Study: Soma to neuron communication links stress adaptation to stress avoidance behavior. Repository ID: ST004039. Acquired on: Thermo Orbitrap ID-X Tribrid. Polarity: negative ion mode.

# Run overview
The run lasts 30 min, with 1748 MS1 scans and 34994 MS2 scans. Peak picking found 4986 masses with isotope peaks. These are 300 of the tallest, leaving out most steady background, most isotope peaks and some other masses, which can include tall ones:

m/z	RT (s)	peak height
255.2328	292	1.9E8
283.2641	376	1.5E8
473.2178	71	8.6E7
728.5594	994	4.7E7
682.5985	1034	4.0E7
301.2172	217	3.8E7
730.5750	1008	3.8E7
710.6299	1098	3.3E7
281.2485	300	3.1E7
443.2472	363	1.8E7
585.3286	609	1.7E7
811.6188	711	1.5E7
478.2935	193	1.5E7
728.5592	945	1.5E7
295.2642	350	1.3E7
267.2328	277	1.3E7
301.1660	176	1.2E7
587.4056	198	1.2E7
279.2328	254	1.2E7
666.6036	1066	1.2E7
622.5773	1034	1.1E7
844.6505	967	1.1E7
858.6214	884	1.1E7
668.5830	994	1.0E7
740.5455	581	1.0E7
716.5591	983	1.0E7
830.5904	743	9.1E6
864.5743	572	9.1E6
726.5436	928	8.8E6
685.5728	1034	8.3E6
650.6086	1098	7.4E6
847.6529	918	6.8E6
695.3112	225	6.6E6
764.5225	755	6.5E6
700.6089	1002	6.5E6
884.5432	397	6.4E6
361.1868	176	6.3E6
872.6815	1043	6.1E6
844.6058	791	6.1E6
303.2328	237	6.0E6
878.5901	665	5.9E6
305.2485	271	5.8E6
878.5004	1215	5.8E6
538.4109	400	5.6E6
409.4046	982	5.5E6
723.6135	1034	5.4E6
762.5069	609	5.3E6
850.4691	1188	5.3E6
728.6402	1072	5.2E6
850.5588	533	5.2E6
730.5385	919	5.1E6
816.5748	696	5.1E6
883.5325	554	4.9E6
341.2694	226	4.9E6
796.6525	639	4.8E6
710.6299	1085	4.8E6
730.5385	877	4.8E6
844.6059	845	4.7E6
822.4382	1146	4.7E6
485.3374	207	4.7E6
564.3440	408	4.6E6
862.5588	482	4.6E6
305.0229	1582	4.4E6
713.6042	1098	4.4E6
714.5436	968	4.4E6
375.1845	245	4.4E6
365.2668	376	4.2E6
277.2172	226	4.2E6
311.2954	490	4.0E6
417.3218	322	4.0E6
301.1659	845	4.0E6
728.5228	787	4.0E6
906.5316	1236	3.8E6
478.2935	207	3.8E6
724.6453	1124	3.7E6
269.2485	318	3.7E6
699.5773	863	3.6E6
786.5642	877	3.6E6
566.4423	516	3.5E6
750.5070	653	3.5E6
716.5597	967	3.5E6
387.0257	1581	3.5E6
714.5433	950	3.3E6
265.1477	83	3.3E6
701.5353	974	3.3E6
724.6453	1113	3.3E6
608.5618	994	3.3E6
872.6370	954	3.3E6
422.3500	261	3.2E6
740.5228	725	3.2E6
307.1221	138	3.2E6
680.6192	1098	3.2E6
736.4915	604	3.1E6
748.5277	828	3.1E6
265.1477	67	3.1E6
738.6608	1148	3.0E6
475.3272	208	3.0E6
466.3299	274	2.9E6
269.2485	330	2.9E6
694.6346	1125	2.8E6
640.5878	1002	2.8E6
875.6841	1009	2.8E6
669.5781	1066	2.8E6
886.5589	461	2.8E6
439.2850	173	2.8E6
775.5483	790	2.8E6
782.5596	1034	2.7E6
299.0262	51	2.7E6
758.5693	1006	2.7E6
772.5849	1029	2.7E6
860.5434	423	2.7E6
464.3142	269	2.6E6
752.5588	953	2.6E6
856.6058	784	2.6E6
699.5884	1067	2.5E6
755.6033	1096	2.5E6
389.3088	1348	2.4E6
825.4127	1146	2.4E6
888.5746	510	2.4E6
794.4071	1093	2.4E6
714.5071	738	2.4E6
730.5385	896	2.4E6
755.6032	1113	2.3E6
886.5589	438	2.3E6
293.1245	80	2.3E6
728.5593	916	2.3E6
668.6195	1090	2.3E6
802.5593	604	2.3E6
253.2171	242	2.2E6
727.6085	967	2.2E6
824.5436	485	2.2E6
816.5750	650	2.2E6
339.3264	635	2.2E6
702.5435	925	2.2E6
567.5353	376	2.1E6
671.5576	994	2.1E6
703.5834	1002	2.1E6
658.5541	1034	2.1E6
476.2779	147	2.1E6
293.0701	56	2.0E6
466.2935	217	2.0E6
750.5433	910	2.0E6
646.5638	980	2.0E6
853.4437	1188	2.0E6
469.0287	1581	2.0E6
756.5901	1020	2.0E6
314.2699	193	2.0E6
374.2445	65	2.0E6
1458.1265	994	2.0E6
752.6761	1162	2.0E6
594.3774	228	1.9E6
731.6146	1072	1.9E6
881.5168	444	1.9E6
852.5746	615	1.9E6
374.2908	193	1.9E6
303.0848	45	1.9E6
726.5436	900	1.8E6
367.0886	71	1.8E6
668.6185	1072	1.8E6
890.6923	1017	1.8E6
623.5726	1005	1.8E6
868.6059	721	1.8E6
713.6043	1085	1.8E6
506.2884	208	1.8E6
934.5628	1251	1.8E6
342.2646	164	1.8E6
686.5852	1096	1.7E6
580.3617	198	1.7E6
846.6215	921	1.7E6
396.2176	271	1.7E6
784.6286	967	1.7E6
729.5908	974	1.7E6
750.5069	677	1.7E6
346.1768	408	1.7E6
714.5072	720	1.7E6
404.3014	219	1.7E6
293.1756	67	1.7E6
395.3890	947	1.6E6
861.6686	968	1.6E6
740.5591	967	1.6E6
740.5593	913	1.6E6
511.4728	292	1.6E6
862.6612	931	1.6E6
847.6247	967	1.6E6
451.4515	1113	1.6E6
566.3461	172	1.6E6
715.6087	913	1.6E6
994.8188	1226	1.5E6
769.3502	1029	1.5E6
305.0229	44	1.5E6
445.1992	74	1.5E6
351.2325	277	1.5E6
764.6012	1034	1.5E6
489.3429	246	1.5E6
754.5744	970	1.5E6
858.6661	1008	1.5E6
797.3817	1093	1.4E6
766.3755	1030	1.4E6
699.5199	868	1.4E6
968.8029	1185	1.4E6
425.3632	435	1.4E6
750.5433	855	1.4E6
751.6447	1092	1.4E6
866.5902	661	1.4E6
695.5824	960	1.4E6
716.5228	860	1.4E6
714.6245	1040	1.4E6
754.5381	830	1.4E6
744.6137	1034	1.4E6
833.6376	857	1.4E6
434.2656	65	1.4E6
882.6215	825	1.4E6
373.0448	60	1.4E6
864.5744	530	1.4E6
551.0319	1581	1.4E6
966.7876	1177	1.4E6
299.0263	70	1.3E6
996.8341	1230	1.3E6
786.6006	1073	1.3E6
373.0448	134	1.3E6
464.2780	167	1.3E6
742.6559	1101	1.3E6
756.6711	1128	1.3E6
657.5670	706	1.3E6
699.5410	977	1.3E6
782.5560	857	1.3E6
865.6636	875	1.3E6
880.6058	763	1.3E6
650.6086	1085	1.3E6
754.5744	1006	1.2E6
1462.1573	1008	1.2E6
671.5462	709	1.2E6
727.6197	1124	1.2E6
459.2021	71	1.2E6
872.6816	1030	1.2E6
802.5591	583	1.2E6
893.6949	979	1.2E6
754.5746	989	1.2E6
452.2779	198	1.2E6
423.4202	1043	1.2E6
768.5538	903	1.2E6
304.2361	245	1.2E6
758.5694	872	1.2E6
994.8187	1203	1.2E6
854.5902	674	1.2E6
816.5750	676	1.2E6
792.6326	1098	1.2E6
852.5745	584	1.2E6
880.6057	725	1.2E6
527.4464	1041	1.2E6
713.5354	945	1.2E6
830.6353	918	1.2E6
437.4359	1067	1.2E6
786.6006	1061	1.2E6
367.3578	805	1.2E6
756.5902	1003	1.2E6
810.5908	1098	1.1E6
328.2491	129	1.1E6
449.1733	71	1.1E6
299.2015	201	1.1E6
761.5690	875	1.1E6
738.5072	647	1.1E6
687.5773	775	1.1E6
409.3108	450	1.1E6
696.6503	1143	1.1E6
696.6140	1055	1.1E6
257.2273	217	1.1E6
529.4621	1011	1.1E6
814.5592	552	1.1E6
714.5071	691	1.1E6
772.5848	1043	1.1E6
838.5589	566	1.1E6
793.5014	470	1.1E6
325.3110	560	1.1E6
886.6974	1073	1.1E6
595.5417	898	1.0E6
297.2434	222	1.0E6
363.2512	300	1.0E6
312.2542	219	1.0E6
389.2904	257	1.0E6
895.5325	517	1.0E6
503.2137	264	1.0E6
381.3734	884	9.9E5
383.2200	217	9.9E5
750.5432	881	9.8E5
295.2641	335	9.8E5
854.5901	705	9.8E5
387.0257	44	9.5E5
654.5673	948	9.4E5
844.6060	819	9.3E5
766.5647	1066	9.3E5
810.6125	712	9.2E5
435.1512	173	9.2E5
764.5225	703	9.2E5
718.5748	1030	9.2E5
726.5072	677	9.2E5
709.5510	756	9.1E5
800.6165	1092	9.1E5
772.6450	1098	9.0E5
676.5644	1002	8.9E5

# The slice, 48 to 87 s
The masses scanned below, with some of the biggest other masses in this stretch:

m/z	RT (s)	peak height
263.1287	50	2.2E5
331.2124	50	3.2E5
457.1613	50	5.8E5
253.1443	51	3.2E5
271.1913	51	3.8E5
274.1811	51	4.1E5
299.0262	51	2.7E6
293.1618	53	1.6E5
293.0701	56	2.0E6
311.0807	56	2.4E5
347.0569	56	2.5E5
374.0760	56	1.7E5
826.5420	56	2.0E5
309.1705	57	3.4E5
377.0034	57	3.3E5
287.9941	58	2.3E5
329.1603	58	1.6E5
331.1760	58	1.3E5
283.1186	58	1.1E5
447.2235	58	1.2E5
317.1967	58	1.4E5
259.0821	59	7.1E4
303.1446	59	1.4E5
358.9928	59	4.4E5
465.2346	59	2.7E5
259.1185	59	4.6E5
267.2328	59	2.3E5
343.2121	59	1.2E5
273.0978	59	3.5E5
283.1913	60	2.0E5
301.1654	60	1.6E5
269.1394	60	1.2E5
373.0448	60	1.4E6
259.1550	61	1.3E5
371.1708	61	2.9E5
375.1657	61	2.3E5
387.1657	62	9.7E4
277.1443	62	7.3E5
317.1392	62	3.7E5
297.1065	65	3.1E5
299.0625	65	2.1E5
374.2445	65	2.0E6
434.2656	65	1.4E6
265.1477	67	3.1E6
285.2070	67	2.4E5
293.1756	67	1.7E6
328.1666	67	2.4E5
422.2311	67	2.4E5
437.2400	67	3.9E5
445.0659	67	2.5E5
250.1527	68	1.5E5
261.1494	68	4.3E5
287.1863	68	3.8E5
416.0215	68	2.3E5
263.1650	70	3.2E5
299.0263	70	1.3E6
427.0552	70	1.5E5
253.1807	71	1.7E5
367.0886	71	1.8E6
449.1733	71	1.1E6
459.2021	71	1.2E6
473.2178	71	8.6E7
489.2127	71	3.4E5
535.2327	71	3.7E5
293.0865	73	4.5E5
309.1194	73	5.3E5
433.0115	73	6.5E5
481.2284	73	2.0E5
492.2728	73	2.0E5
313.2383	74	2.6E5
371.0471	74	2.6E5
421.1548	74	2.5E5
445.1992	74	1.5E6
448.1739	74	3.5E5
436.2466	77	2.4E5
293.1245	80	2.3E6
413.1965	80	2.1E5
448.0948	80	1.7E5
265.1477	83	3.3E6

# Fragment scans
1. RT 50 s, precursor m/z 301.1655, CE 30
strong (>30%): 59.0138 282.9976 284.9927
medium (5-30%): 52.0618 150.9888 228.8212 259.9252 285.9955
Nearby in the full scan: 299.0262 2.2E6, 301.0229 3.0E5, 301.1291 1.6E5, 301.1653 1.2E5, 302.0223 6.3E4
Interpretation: Ion formula probably C15H25O6-. The spectrum may be mixed.

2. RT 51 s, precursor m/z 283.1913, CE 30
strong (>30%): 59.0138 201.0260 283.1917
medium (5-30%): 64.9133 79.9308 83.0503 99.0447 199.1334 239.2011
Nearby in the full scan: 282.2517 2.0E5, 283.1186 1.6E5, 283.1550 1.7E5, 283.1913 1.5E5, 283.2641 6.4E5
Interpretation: Ion formula C16H27O4-; adduct and structure open. A better scan would help confirm this. (p = 0.93) The spectrum may be mixed.
Annotated peaks:
- 59.0138 = C2H3O2-
- 83.0503 = C5H7O-
- 99.0447 = C5H7O2-
- 199.1334 = C11H19O3-
- 239.2011 = C15H27O2-
- 283.1917 = C16H27O4- (precursor)

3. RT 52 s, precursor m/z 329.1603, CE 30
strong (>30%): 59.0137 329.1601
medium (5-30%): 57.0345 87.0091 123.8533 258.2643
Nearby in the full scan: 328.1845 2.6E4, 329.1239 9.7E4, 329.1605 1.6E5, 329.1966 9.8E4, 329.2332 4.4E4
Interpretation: Ion formula probably C16H25O7-. (p = 0.86) The spectrum may be mixed.
Annotated peaks:
- 57.0345 = C3H5O-
- 59.0137 = C2H3O2-
- 87.0091 = C3H3O3-
- 329.1601 = C16H25O7- (precursor)

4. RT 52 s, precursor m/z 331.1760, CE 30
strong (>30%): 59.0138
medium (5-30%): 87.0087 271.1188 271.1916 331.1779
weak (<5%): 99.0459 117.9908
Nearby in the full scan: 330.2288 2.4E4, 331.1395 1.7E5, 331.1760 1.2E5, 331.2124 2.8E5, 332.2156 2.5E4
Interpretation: Ion formula C16H27O7-; adduct and structure open. (p = 0.98).
Annotated peaks:
- 59.0138 = C2H3O2-
- 87.0087 = C3H3O3-
- 99.0459 = C5H7O2-
- 271.1188 = C13H19O6-
- 331.1779 = C16H27O7- (precursor)

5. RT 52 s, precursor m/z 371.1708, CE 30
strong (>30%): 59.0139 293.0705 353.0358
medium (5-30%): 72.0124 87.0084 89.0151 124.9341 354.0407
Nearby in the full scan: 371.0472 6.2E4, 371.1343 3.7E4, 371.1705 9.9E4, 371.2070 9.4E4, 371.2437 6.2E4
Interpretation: Ion formula probably C18H27O8-. A better scan would help confirm this. Much of the strong signal is not assigned to this ion. The spectrum may be mixed.

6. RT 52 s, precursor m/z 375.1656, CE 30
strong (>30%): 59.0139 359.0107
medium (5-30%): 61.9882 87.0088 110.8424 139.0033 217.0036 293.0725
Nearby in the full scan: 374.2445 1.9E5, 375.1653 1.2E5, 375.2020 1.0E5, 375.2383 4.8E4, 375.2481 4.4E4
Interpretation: Ion formula probably C17H27O9-. A better scan would help confirm this. (p = 0.79) The spectrum may be mixed.
Annotated peaks:
- 59.0139 = C2H3O2-
- 87.0088 = C3H3O3-

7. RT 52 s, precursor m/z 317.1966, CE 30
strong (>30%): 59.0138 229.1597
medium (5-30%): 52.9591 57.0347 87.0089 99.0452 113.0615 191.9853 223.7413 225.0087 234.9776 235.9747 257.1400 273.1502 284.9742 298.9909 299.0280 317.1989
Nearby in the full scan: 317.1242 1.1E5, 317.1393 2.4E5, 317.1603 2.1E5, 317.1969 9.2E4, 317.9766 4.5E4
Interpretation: Ion formula probably C16H29O6-. The spectrum may be mixed.

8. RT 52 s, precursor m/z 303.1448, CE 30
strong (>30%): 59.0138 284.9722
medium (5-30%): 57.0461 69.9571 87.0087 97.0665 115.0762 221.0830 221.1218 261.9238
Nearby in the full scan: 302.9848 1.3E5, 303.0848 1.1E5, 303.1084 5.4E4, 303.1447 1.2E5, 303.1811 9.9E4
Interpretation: Ion formula C14H23O7-; adduct and structure open. A better scan would help confirm this. The spectrum may be mixed.

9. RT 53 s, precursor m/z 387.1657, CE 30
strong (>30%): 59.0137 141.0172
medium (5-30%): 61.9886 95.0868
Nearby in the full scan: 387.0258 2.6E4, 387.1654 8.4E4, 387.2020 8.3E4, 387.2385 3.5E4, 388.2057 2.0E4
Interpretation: Ion formula probably C18H27O9-. (p = 0.85) The spectrum may be mixed.
Annotated peaks:
- 59.0137 = C2H3O2-
- 95.0868 = C7H11-

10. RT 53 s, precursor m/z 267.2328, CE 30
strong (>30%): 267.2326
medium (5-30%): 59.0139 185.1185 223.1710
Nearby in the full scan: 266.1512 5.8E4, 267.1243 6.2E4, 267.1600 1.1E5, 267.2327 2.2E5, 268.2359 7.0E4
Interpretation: Ion formula probably C17H31O2-. A better scan would help confirm this. The spectrum may be mixed.

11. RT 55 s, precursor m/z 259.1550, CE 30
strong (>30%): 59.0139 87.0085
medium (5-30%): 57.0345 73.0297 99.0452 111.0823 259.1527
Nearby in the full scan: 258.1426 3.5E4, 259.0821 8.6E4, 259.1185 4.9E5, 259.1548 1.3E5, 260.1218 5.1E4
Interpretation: Ion formula C13H23O5-; adduct and structure open. (p = 1.00).
Annotated peaks:
- 57.0345 = C3H5O-
- 59.0139 = C2H3O2-
- 73.0297 = C3H5O2-
- 87.0085 = C3H3O3-
- 99.0452 = C5H7O2-
- 111.0823 = C7H11O-
- 259.1527 = C13H23O5- (precursor)

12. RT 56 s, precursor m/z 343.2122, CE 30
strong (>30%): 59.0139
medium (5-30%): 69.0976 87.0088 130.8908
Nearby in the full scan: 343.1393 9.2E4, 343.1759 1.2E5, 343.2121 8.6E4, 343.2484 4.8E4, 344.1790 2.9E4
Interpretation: Ion formula C18H31O6-; adduct and structure open. (p = 0.98).
Annotated peaks:
- 59.0139 = C2H3O2-
- 87.0088 = C3H3O3-

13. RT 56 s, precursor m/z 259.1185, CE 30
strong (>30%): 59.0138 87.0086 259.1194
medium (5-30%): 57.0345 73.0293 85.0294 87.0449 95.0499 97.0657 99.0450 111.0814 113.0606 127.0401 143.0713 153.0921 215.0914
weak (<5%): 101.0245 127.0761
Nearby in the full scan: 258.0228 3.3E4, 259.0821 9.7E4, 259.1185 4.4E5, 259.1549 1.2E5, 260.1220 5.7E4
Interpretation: Ion formula C12H19O6-; adduct and structure open. (p = 1.00).
Annotated peaks:
- 57.0345 = C3H5O-
- 59.0138 = C2H3O2-
- 73.0293 = C3H5O2-
- 85.0294 = C4H5O2-
- 87.0086 = C3H3O3-
- 87.0449 = C4H7O2-
- 95.0499 = C6H7O-
- 97.0657 = C6H9O-
- 99.0450 = C5H7O2-
- 101.0245 = C4H5O3-
- 111.0814 = C7H11O-
- 113.0606 = C6H9O2-
- 127.0401 = C6H7O3-
- 127.0761 = C7H11O2-
- 143.0713 = C7H11O3-
- 153.0921 = C9H13O2-
- 259.1194 = C12H19O6- (precursor)

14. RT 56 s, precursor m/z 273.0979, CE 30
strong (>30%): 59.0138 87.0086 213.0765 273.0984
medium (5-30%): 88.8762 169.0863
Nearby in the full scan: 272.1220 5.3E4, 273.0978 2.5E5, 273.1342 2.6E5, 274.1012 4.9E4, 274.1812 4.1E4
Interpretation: Ion formula C12H17O7-; adduct and structure open. (p = 0.99).
Annotated peaks:
- 59.0138 = C2H3O2-
- 87.0086 = C3H3O3-
- 169.0863 = C9H13O3-
- 213.0765 = C10H13O5-
- 273.0984 = C12H17O7- (precursor)

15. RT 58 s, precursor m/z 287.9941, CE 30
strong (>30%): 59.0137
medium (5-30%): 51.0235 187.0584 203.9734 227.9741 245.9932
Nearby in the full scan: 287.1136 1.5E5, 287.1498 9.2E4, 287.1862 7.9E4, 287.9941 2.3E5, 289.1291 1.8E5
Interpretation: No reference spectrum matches. Ranked ion formulas (unconfirmed): C8H8N3O5P2-, score 0.14; C10H8Cl2N3O3-, score 0.12. Neutral losses: C2H4O2 to 227.9741.

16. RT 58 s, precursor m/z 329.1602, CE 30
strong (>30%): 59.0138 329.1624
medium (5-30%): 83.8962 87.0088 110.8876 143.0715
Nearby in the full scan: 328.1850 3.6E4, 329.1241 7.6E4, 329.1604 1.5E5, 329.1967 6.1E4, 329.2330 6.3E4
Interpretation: Ion formula probably C16H25O7-. A better scan would help confirm this. (p = 0.85) The spectrum may be mixed.
Annotated peaks:
- 59.0138 = C2H3O2-
- 87.0088 = C3H3O3-
- 143.0715 = C7H11O3-
- 329.1624 = C16H25O7- (precursor)

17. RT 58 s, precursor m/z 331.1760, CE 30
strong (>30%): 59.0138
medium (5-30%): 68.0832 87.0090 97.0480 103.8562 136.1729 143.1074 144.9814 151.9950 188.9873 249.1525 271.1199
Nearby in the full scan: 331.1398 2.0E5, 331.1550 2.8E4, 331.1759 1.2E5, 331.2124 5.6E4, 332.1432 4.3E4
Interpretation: Ion formula probably C16H27O7-. A better scan would help confirm this. (p = 0.71) The spectrum may be mixed.
Annotated peaks:
- 59.0138 = C2H3O2-
- 87.0090 = C3H3O3-
- 143.1074 = C8H15O2-

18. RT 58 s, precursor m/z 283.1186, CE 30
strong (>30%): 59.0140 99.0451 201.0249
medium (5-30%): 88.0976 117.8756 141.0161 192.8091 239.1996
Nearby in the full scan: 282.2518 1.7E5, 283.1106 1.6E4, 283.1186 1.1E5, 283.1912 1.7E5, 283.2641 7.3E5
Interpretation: Ion formula C14H19O6-; adduct and structure open. Another ion of the same compound would help confirm this. The spectrum may be mixed.

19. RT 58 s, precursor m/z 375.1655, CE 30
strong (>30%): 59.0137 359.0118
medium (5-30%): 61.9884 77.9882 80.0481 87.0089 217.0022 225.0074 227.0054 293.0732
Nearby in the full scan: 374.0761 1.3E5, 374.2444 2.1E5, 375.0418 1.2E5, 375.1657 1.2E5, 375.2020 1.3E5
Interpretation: Ion formula probably C17H27O9-. A better scan would help confirm this. Much of the strong signal is not assigned to this ion. The spectrum may be mixed.

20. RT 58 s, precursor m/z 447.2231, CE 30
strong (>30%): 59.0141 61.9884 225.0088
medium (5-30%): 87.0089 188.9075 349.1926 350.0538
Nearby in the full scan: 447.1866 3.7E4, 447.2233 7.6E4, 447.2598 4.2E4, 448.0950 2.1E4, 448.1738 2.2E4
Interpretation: Ion formula probably C21H35O10-. Much of the strong signal is not assigned to this ion. The spectrum may be mixed.

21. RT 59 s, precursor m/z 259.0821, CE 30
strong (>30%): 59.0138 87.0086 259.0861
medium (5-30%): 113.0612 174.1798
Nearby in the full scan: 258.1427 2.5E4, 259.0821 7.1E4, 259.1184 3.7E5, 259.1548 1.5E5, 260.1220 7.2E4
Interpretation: Ion formula C11H15O7-; adduct and structure open. (p = 0.99).
Annotated peaks:
- 59.0138 = C2H3O2-
- 87.0086 = C3H3O3-
- 113.0612 = C6H9O2-

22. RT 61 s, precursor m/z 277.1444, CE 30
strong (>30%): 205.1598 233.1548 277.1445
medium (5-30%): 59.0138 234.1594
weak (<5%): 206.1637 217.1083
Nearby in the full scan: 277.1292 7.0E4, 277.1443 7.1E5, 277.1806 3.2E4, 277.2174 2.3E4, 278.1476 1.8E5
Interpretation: C16H21O4-; most likely C16H22O4 as [M-H]-. No structure assigned. (p = 0.95).
Chance of each structure for C16H22O4 [M-H]-:
- 0.12 CC1(C)CCCC2(C)C3C(=CCC12)C(=O)OC3OC=O
- 0.03 Octyl hydrogen phthalate, CCCCCCCCOC(=O)c1ccccc1C(=O)O
- 0.03 CC1=C(C(=O)C(=O)O)C(C)(C=O)CC2CC(C)(C)CC12
- 0.82 not listed
Annotated peaks:
- 59.0138 = C2H3O2-
- 205.1598 = C14H21O-
- 233.1548 = C15H21O2-
- 277.1445 = C16H21O4- (precursor)

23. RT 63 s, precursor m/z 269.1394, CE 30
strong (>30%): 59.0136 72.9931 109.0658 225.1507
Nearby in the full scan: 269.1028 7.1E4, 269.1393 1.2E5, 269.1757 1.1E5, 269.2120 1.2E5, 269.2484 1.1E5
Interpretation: Ion formula C14H21O5-; adduct and structure open. (p = 0.93).
Annotated peaks:
- 59.0136 = C2H3O2-
- 72.9931 = C2HO3-
- 109.0658 = C7H9O-

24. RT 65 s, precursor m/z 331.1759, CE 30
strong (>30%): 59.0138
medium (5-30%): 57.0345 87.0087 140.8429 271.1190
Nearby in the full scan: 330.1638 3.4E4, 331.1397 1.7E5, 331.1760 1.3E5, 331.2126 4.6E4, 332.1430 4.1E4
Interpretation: Ion formula C16H27O7-; adduct and structure open. (p = 0.98).
Annotated peaks:
- 57.0345 = C3H5O-
- 59.0138 = C2H3O2-
- 87.0087 = C3H3O3-
- 271.1190 = C13H19O6-

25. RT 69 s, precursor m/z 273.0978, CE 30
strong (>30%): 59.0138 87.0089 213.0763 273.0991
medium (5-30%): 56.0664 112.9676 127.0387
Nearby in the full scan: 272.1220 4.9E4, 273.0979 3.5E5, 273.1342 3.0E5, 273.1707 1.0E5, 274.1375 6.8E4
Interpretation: Ion formula C12H17O7-; adduct and structure open. (p = 0.99).
Annotated peaks:
- 59.0138 = C2H3O2-
- 87.0089 = C3H3O3-
- 213.0763 = C10H13O5-
- 273.0991 = C12H17O7- (precursor)

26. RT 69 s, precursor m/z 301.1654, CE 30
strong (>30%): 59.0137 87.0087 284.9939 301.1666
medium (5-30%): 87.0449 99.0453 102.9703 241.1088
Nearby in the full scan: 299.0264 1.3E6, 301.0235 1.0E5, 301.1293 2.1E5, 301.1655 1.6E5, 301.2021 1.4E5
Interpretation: Ion formula C15H25O6-; adduct and structure open. (p = 0.92).
Annotated peaks:
- 59.0137 = C2H3O2-
- 87.0087 = C3H3O3-
- 87.0449 = C4H7O2-
- 99.0453 = C5H7O2-
- 241.1088 = C12H17O5-
- 301.1666 = C15H25O6- (precursor)

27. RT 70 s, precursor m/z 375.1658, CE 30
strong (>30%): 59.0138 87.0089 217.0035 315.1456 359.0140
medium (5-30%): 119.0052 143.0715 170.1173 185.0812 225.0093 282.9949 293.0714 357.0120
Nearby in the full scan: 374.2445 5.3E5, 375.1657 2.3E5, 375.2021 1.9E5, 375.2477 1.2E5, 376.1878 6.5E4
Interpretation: Ion formula probably C17H27O9-. (p = 0.81) The spectrum may be mixed.
Annotated peaks:
- 59.0138 = C2H3O2-
- 87.0089 = C3H3O3-
- 143.0715 = C7H11O3-
- 185.0812 = C9H13O4-
- 315.1456 = C15H23O7-

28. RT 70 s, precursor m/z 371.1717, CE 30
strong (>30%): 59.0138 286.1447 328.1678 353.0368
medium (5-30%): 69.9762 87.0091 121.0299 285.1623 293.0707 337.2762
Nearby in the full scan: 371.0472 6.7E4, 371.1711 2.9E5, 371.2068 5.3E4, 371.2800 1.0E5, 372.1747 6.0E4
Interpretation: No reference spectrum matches. No formula scored well.

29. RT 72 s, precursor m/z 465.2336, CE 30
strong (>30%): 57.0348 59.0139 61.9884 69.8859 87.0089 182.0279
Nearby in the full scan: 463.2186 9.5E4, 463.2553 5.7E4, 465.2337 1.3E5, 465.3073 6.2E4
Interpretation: Ion formula C21H37O11-; adduct and structure open. Another ion of the same compound would help confirm this. (p = 0.91).
Annotated peaks:
- 57.0348 = C3H5O-
- 59.0139 = C2H3O2-
- 87.0089 = C3H3O3-

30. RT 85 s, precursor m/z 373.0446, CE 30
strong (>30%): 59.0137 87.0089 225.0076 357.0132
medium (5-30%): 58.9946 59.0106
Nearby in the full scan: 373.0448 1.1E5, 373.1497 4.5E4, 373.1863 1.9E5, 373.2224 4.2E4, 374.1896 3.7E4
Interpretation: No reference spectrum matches. No formula scored well. The spectrum may be mixed.

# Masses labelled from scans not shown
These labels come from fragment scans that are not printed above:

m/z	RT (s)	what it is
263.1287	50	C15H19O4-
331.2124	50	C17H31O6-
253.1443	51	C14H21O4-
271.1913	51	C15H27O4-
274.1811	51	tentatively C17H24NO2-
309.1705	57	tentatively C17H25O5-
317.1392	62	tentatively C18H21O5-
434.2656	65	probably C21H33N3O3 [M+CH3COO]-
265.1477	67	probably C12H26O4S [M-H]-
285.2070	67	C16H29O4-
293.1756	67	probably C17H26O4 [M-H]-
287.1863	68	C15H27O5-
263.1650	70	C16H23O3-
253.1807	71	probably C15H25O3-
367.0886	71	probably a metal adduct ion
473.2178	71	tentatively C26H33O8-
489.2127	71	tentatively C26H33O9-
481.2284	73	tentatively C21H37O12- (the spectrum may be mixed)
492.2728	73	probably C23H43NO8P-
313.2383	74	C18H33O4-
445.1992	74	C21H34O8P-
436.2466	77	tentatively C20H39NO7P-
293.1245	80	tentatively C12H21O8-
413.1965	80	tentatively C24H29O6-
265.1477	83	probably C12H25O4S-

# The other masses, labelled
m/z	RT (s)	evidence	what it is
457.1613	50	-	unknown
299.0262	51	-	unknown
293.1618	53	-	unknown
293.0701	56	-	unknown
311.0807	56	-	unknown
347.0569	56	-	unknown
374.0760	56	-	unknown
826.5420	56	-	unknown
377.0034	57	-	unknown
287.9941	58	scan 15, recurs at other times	unknown (perhaps background, or a peak's tail)
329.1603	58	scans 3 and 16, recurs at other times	tentatively C16H25O7- (the spectrum may be mixed) (perhaps background, or a peak's tail)
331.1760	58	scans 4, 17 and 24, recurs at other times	C16H27O7- (perhaps background, or a peak's tail)
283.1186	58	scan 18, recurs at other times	probably C14H19O6- (the spectrum may be mixed) (perhaps background, or a peak's tail)
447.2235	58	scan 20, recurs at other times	tentatively C21H35O10- (the spectrum may be mixed) (perhaps background, or a peak's tail)
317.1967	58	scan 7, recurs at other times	tentatively C16H29O6- (the spectrum may be mixed) (perhaps background, or a peak's tail)
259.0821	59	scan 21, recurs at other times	C11H15O7- (perhaps background, or a peak's tail)
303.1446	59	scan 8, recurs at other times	probably C14H23O7- (the spectrum may be mixed) (perhaps background, or a peak's tail)
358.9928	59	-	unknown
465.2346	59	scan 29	probably C21H37O11-
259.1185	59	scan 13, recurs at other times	C12H19O6- (perhaps background, or a peak's tail)
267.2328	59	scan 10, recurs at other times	tentatively C17H31O2- (the spectrum may be mixed) (perhaps background, or a peak's tail)
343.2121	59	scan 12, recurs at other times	C18H31O6- (perhaps background, or a peak's tail)
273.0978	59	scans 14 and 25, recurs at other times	C12H17O7- (perhaps background, or a peak's tail)
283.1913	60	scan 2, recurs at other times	probably C16H27O4- (the spectrum may be mixed) (perhaps background, or a peak's tail)
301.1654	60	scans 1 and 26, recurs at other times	tentatively C15H25O6- (the spectrum may be mixed) (perhaps background, or a peak's tail)
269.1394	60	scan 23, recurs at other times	C14H21O5- (perhaps background, or a peak's tail)
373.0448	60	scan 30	unknown
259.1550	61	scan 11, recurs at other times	C13H23O5- (perhaps background, or a peak's tail)
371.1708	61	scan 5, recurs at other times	tentatively C18H27O8- (the spectrum may be mixed) (perhaps background, or a peak's tail)
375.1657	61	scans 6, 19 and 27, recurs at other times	tentatively C17H27O9- (the spectrum may be mixed) (perhaps background, or a peak's tail)
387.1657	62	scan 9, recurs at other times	tentatively C18H27O9- (the spectrum may be mixed) (perhaps background, or a peak's tail)
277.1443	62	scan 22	probably C16H22O4 [M-H]-
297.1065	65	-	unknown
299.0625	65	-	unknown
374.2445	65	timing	probably [M-H]- of the molecule that gives 434.2656 (C21H33N3O3)
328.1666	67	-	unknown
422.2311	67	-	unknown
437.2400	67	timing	probably [M+NO3]- of the molecule that gives 434.2656 (C21H33N3O3)
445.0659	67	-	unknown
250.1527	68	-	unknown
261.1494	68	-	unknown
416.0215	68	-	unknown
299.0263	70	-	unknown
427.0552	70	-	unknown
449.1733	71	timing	probably [M+Cl]- of the molecule that gives 473.2178 (tentatively C24H30O6)
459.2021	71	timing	probably [M+HCOO]- of the molecule that gives 473.2178 (tentatively C24H30O6)
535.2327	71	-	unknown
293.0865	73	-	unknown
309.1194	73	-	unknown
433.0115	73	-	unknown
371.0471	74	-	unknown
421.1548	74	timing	probably [M+Cl]- of the molecule that gives 445.1992 (C19H31O6P)
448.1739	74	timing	probably [M+NO3]- of the molecule that gives 445.1992 (C19H31O6P)
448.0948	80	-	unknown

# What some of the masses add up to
- At 65 s, 3 masses probably come from one molecule, C21H33N3O3: 434.2656 [M+CH3COO]-, 374.2445 [M-H]- and 437.2400 [M+NO3]-.
- At 71 s, 3 masses probably come from one molecule, C24H30O6: 473.2178 [M+CH3COO]-, 459.2021 [M+HCOO]- and 449.1733 [M+Cl]-.
- At 74 s, 3 masses probably come from one molecule, C19H31O6P: 445.1992 [M+CH3COO]-, 421.1548 [M+Cl]- and 448.1739 [M+NO3]-.